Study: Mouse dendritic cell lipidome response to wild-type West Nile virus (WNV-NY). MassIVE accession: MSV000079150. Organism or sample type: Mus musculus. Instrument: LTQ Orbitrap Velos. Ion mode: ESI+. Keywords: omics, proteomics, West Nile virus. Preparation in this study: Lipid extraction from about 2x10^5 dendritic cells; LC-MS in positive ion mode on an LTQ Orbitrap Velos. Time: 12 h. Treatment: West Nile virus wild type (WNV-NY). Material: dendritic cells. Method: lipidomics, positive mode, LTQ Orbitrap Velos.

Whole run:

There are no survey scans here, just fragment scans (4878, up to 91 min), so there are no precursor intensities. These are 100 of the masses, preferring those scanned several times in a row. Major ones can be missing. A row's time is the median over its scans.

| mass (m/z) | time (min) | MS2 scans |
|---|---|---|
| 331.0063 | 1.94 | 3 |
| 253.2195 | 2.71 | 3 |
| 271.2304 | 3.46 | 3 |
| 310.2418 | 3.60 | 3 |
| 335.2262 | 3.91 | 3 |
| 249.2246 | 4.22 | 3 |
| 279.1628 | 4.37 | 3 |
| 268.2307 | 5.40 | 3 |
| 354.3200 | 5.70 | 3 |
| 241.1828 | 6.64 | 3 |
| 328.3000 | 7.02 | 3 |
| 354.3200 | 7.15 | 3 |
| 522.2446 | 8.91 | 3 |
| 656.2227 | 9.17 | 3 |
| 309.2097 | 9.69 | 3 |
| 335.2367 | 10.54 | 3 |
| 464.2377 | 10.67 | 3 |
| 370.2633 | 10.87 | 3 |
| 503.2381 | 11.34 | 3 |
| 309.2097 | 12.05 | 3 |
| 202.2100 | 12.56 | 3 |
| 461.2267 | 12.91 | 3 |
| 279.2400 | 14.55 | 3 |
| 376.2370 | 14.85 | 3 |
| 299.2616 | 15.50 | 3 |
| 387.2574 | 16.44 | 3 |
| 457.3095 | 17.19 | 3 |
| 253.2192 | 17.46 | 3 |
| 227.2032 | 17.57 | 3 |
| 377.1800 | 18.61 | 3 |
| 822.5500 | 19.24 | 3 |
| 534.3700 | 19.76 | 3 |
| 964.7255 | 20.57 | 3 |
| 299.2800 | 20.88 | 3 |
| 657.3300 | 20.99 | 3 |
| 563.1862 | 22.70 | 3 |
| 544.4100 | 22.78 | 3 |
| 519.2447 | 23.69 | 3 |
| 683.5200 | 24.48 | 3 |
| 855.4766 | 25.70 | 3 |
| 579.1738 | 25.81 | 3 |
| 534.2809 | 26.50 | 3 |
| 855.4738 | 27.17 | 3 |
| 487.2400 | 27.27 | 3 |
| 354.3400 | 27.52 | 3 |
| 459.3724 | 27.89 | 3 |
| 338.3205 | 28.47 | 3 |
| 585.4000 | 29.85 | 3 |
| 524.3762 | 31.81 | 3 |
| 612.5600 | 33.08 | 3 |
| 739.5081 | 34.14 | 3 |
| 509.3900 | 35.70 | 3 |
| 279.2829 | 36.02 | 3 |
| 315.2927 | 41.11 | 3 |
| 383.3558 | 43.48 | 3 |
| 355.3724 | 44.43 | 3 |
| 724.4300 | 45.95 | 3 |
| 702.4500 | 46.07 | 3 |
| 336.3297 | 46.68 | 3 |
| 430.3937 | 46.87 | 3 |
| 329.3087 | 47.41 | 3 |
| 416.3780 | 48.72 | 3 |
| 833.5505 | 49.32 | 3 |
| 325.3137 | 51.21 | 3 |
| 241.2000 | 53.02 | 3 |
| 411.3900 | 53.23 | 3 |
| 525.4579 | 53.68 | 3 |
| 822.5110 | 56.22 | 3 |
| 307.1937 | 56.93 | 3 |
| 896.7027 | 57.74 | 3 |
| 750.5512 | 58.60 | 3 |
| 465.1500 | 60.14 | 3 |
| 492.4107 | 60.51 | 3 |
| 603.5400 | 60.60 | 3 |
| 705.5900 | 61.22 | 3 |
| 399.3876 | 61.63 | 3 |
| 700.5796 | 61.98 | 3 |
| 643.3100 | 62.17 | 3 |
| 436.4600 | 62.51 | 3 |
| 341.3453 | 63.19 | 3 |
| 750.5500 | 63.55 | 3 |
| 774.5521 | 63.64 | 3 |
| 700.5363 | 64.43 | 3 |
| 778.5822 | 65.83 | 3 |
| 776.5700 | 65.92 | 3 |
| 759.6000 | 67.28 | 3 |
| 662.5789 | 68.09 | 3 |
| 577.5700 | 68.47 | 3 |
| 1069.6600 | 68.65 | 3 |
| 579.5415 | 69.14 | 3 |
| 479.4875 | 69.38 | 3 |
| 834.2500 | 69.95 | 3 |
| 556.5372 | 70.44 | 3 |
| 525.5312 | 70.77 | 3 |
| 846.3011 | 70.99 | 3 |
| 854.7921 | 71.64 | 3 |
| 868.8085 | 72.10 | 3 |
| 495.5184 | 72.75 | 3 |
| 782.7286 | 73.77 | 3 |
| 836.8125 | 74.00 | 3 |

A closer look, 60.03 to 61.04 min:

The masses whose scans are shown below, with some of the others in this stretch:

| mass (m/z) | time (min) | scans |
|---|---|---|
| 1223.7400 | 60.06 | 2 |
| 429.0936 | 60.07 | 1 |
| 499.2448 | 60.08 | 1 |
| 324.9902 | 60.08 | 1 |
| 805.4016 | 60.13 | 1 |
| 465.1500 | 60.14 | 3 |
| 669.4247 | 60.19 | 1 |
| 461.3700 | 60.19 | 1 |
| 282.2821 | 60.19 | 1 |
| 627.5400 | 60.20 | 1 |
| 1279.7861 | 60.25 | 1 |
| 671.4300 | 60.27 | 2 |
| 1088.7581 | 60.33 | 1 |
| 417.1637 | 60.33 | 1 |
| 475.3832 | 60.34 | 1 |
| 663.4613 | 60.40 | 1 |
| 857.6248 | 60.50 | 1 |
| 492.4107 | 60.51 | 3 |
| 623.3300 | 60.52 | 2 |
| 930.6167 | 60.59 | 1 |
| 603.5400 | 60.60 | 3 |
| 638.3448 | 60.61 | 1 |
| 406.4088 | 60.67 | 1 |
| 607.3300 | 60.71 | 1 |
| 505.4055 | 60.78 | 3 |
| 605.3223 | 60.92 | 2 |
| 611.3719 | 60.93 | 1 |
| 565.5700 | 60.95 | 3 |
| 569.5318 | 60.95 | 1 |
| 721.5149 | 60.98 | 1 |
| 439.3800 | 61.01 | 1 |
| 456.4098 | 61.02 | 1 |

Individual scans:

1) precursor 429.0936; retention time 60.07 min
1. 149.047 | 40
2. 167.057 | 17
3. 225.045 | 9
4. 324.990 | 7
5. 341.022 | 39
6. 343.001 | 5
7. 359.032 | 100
Reads as siloxane background ion.

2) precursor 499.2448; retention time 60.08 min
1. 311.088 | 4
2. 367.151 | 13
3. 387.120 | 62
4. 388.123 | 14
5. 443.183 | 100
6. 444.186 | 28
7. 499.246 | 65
Best ion formula, uncertain: C32H36O3P+.
Peak formulas, by exact mass:
  m/z 499.246 C32H36O3P+ (precursor)
  m/z 443.183 C28H28O3P+
  m/z 387.120 C24H20O3P+
  m/z 311.088 C18H16O3P+

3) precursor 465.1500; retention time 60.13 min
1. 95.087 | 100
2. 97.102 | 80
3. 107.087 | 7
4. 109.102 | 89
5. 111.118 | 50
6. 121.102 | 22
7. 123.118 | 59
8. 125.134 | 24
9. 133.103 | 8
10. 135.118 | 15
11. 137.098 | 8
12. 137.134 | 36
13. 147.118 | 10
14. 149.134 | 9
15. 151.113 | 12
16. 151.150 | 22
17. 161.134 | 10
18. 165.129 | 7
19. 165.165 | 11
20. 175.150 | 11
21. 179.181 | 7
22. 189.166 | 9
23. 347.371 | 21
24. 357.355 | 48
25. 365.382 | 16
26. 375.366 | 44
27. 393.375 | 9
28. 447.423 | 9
By mass alone: 125.134 C9H17+, 111.118 C8H15+, 97.102 C7H13+.

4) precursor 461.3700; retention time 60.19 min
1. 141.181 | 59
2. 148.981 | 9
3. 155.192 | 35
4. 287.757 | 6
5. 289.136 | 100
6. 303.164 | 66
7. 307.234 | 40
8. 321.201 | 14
Best ion formula, uncertain: C29H49O4+. A better scan would help confirm this. Much of the strong signal is not assigned to this ion.

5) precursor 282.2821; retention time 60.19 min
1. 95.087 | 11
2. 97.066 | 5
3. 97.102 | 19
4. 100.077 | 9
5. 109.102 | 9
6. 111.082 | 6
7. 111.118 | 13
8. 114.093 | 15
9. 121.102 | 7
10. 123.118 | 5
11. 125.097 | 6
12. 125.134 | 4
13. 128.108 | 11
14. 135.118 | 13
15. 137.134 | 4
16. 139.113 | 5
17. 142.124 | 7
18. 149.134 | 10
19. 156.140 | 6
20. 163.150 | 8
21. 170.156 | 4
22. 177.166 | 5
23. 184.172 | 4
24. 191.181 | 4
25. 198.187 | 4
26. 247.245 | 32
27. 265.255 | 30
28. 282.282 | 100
A weak lead: FA 18:1 amide, C18H35NO, [M+H]+.
Peak formulas, by exact mass:
  m/z 282.282 C18H36NO+ (precursor)
  m/z 265.255 C18H33O+
  m/z 247.245 C18H31+
  m/z 198.187 C12H24NO+
  m/z 184.172 C11H22NO+
  m/z 170.156 C10H20NO+
  m/z 156.140 C9H18NO+
  m/z 149.134 C11H17+
  m/z 142.124 C8H16NO+
  m/z 139.113 C9H15O+
  m/z 137.134 C10H17+
  m/z 135.118 C10H15+
  m/z 128.108 C7H14NO+
  m/z 125.134 C9H17+
  m/z 125.097 C8H13O+
  m/z 123.118 C9H15+
  m/z 121.102 C9H13+
  m/z 114.093 C6H12NO+
  m/z 111.118 C8H15+
  m/z 111.082 C7H11O+
  m/z 109.102 C8H13+
  m/z 100.077 C5H10NO+
  m/z 97.102 C7H13+
  m/z 97.066 C6H9O+
  m/z 95.087 C7H11+

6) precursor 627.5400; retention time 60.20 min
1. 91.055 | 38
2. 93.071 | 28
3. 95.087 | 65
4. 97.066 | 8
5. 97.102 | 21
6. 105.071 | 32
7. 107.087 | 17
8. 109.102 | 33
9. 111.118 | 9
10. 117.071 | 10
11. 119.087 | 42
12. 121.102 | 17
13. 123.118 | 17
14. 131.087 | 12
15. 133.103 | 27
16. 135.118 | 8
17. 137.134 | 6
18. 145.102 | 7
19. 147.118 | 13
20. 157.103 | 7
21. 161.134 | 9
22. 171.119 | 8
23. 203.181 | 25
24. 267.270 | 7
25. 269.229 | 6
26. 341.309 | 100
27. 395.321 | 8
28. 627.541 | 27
Best ion formula, uncertain: C41H71O4+.
Peak formulas, by exact mass:
  m/z 627.541 C41H71O4+ (precursor)
  m/z 395.321 C24H43O4+
  m/z 341.309 C21H41O3+
  m/z 269.229 C20H29+
  m/z 267.270 C18H35O+
  m/z 203.181 C15H23+
  m/z 171.119 C13H15+
  m/z 161.134 C12H17+
  m/z 157.103 C12H13+
  m/z 147.118 C11H15+
  m/z 145.102 C11H13+
  m/z 137.134 C10H17+
  m/z 135.118 C10H15+
  m/z 133.103 C10H13+
  m/z 131.087 C10H11+
  m/z 123.118 C9H15+
  m/z 121.102 C9H13+
  m/z 119.087 C9H11+
  m/z 117.071 C9H9+
  m/z 111.118 C8H15+
  m/z 109.102 C8H13+
  m/z 107.087 C8H11+
  m/z 105.071 C8H9+
  m/z 97.102 C7H13+
  m/z 97.066 C6H9O+
  m/z 95.087 C7H11+
  m/z 93.071 C7H9+
  m/z 91.055 C7H7+

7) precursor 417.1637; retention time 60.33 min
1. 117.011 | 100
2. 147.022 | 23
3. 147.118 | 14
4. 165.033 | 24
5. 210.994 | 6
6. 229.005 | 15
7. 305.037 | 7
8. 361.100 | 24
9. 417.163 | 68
[M+H]+ of C19H30O6P2; a weak lead is CC(C)(C)c1ccc(OP2OCC3(COP(O)OC3)CO2)c(C(C)(C)C)c1 or something close to it.
Peak formulas, by exact mass:
  m/z 417.163 C19H31O6P2+ (precursor)
  m/z 361.100 C15H23O6P2+
  m/z 305.037 C11H15O6P2+
  m/z 210.994 C5H9O5P2+
  m/z 147.118 C11H15+
  m/z 147.022 C5H8O3P+
Structure candidates for C19H30O6P2 [M+H]+, most likely first:
  CC(C)(C)c1ccc(OP2OCC3(COP(O)OC3)CO2)c(C(C)(C)C)c1, p=0.35
  CC(C)(C)c1cccc(C(C)(C)C)c1OP1OCC2(COP(O)OC2)CO1 (in silico), p=0.03
  other, p=0.62

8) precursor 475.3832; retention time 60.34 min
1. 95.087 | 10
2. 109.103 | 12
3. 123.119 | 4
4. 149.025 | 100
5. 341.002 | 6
Ion C30H51O4+, likely [M+H]+ of C30H50O4; structure open. Class: Benzene and substituted derivatives.
Peak formulas, by exact mass:
  m/z 149.025 C8H5O3+
  m/z 123.119 C9H15+
  m/z 109.103 C8H13+
  m/z 95.087 C7H11+

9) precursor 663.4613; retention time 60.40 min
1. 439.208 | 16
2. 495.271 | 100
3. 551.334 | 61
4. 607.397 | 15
Likely Tris(2,4-di-tert-butylphenyl)phosphate, CC(C)(C)c1ccc(OP(=O)(Oc2ccc(C(C)(C)C)cc2C(C)(C)C)Oc2ccc(C(C)(C)C)cc2C(C)(C)C)c(C(C)(C)C)c1 (C42H63O4P, [M+H]+). Class: Organic phosphoric acids and derivatives.
Peak formulas, by exact mass:
  m/z 607.397 C38H56O4P+
  m/z 551.334 C34H48O4P+
  m/z 495.271 C30H40O4P+
  m/z 439.208 C26H32O4P+
Structure candidates for C42H63O4P [M+H]+, most likely first:
  Tris(2,4-di-tert-butylphenyl)phosphate, CC(C)(C)c1ccc(OP(=O)(Oc2ccc(C(C)(C)C)cc2C(C)(C)C)Oc2ccc(C(C)(C)C)cc2C(C)(C)C)c(C(C)(C)C)c1, p=0.80
  tris(3,5-ditert-butylphenyl) phosphate, CC(C)(C)c1cc(OP(=O)(Oc2cc(C(C)(C)C)cc(C(C)(C)C)c2)Oc2cc(C(C)(C)C)cc(C(C)(C)C)c2)cc(C(C)(C)C)c1, p=0.04
  other, p=0.16

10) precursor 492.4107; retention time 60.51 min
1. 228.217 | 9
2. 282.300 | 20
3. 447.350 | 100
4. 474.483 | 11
Formula candidates: C30H54NO4+ 0.11.

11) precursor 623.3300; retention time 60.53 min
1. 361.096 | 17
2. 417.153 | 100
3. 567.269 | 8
Formula candidates: C33H53O7P2+ 0.14.

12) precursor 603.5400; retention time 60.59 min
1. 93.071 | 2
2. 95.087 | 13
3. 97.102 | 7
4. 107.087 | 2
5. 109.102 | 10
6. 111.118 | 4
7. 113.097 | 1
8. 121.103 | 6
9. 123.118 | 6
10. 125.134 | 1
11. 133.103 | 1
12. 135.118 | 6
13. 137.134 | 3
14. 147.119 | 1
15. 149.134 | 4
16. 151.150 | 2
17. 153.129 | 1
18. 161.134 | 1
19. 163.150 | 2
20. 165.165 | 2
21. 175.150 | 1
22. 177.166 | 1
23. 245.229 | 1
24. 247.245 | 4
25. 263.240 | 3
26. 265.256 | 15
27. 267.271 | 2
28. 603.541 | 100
Ion C39H71O4+, likely [M+H-H2O]+ of C39H72O5; structure open. Class: Glycerolipids.
Peak formulas, by exact mass:
  m/z 603.541 C39H71O4+ (precursor)
  m/z 267.271 C18H35O+
  m/z 265.256 C18H33O+
  m/z 263.240 C18H31O+
  m/z 247.245 C18H31+
  m/z 245.229 C18H29+
  m/z 177.166 C13H21+
  m/z 175.150 C13H19+
  m/z 165.165 C12H21+
  m/z 163.150 C12H19+
  m/z 161.134 C12H17+
  m/z 153.129 C10H17O+
  m/z 151.150 C11H19+
  m/z 149.134 C11H17+
  m/z 147.119 C11H15+
  m/z 137.134 C10H17+
  m/z 135.118 C10H15+
  m/z 133.103 C10H13+
  m/z 125.134 C9H17+
  m/z 123.118 C9H15+
  m/z 121.103 C9H13+
  m/z 113.097 C7H13O+
  m/z 111.118 C8H15+
  m/z 109.102 C8H13+
  m/z 107.087 C8H11+
  m/z 97.102 C7H13+
  m/z 95.087 C7H11+
  m/z 93.071 C7H9+

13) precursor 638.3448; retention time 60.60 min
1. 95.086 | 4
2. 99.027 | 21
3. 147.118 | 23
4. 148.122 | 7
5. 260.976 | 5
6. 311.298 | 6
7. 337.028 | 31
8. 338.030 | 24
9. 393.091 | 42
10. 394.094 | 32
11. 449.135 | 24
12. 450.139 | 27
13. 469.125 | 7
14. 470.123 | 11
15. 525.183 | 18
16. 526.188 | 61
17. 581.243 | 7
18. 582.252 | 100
Best ion formula, uncertain: C33H54NO7P2+. Another ion of the same compound would help confirm this.

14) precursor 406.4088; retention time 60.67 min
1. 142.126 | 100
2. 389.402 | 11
Formula candidates: C27H52NO+ 0.70. If right, neutral C27H51NO, [M+H]+.

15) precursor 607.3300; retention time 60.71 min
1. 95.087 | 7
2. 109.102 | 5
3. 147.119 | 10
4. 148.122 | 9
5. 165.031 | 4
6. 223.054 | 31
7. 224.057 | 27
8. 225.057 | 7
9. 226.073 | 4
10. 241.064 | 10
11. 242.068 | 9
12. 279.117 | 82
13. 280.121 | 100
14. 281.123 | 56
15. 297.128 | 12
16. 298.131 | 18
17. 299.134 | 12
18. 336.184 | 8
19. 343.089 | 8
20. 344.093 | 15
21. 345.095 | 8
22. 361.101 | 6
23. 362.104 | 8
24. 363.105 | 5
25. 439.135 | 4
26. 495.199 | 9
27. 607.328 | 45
Best ion formula, uncertain: C33H51O6P2+. What was isolated is the M+2 isotope of that ion.

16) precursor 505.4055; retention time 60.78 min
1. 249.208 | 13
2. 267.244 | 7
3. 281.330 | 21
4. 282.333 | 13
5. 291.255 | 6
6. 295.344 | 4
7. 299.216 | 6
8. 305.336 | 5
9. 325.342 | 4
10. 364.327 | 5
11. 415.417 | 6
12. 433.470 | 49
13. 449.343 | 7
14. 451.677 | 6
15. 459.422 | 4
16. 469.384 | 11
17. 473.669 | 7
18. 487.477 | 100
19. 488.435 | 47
Best ion formula, uncertain: C30H53N2O4+. A better scan would help confirm this. Much of the strong signal is not assigned to this ion.

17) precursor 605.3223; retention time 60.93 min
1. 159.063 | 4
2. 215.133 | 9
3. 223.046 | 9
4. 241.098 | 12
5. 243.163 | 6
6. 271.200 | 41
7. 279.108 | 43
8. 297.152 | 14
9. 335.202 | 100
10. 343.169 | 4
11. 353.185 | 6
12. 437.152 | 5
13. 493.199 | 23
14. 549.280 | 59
Ion formula C33H51O6P2+; adduct and structure open. A better scan would help confirm this.

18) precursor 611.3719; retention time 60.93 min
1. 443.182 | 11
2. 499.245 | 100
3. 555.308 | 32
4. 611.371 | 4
Best ion formula, uncertain: C40H52O3P+. Class: Benzene and substituted derivatives.
Peak formulas, by exact mass:
  m/z 611.371 C40H52O3P+ (precursor)
  m/z 555.308 C36H44O3P+
  m/z 499.245 C32H36O3P+
  m/z 443.182 C28H28O3P+
Structure candidates for C40H51O3P [M+H]+, most likely first:
  CC(C)(C)c1ccc(OP(Oc2ccc(-c3ccccc3)cc2)Oc2ccc(C(C)(C)C)cc2C(C)(C)C)c(C(C)(C)C)c1 (in silico), p=0.10
  other, p=0.90

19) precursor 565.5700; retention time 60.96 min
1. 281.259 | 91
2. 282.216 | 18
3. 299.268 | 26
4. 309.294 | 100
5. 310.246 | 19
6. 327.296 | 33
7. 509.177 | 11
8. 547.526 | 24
[M+H]+ of C36H72N2O2; a weak lead is N-[2-(hexadecanoylamino)ethyl]octadecanamide, CCCCCCCCCCCCCCCCCC(=O)NCCNC(=O)CCCCCCCCCCCCCCC or something close to it. A better scan would help confirm this.
Peak formulas, by exact mass:
  m/z 309.294 C19H37N2O+
  m/z 281.259 C17H33N2O+

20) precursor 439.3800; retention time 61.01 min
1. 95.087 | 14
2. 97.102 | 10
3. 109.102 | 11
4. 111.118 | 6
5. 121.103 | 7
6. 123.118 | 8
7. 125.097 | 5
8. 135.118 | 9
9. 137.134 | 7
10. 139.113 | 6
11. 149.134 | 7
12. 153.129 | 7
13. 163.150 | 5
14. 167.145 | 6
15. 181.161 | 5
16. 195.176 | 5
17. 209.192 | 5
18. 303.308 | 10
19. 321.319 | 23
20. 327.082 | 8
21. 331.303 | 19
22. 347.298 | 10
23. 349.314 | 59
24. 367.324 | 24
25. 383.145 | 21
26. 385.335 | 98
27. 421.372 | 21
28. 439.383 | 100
Mass differences fit H2O to 421.372. Formula candidates: C27H51O4+ 0.84. If right, neutral C27H50O4, [M+H]+. Under C27H51O4+: peaks explained: 421.372 C27H49O3+, 385.335 C23H45O4+, 367.324 C23H43O3+, 349.314 C23H41O2+, 321.319 C22H41O+, 303.308 C22H39+, 209.192 C14H25O+, 195.176 C13H23O+, 181.161 C12H21O+, 167.145 C11H19O+, 163.150 C12H19+, 153.129 C10H17O+, 149.134 C11H17+, 139.113 C9H15O+, 137.134 C10H17+, 135.118 C10H15+, 125.097 C8H13O+, 123.118 C9H15+, 121.103 C9H13+, 111.118 C8H15+, 109.102 C8H13+, 97.102 C7H13+, 95.087 C7H11+.

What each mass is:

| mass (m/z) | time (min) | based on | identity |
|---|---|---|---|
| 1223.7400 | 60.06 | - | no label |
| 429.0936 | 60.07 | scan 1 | probably a siloxane background ion |
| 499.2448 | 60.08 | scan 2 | tentatively C32H36O3P+ |
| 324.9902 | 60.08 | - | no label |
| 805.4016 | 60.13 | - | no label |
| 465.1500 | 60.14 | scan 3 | no label |
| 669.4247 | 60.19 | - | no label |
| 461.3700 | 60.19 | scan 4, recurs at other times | tentatively C29H49O4+ (the spectrum may be mixed) (perhaps background, or a peak's tail) |
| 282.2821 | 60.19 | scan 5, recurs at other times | tentatively FA 18:1 amide, C18H35NO [M+H]+, usually a lab contaminant (perhaps background, or a peak's tail) |
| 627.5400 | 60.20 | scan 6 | tentatively C41H71O4+ |
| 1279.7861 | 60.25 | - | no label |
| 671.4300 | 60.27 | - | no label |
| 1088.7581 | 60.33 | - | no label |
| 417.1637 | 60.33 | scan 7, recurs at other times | tentatively CC(C)(C)c1ccc(OP2OCC3(COP(O)OC3)CO2)c(C(C)(C)C)c1 or an isomer, C19H30O6P2 [M+H]+, usually a lab contaminant (perhaps background, or a peak's tail) |
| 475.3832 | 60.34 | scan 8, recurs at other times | probably C30H50O4 [M+H]+ (perhaps background, or a peak's tail) |
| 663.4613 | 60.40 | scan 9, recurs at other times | likely Tris(2,4-di-tert-butylphenyl)phosphate, C42H63O4P [M+H]+, usually a lab contaminant (perhaps background, or a peak's tail) |
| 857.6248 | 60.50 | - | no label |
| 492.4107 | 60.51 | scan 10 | no label |
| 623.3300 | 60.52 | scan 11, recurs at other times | no label (perhaps background, or a peak's tail) |
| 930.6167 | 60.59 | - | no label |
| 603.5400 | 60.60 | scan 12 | probably C39H72O5 [M+H-H2O]+ |
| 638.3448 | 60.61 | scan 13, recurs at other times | tentatively C33H54NO7P2+ (perhaps background, or a peak's tail) |
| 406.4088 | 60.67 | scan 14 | no label |
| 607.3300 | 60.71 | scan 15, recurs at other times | perhaps an isotope peak of C33H51O6P2+ (perhaps background, or a peak's tail) |
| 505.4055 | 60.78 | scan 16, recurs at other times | tentatively C30H53N2O4+ (the spectrum may be mixed) (perhaps background, or a peak's tail) |
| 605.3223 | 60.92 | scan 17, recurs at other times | probably C33H51O6P2+ (perhaps background, or a peak's tail) |
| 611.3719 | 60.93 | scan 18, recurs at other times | tentatively C40H52O3P+ (perhaps background, or a peak's tail) |
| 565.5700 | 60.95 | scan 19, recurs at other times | tentatively N-[2-(hexadecanoylamino)ethyl]octadecanamide or an isomer, C36H72N2O2 [M+H]+, usually a lab contaminant (perhaps background, or a peak's tail) |
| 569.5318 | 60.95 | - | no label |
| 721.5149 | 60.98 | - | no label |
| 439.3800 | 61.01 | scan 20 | no label |
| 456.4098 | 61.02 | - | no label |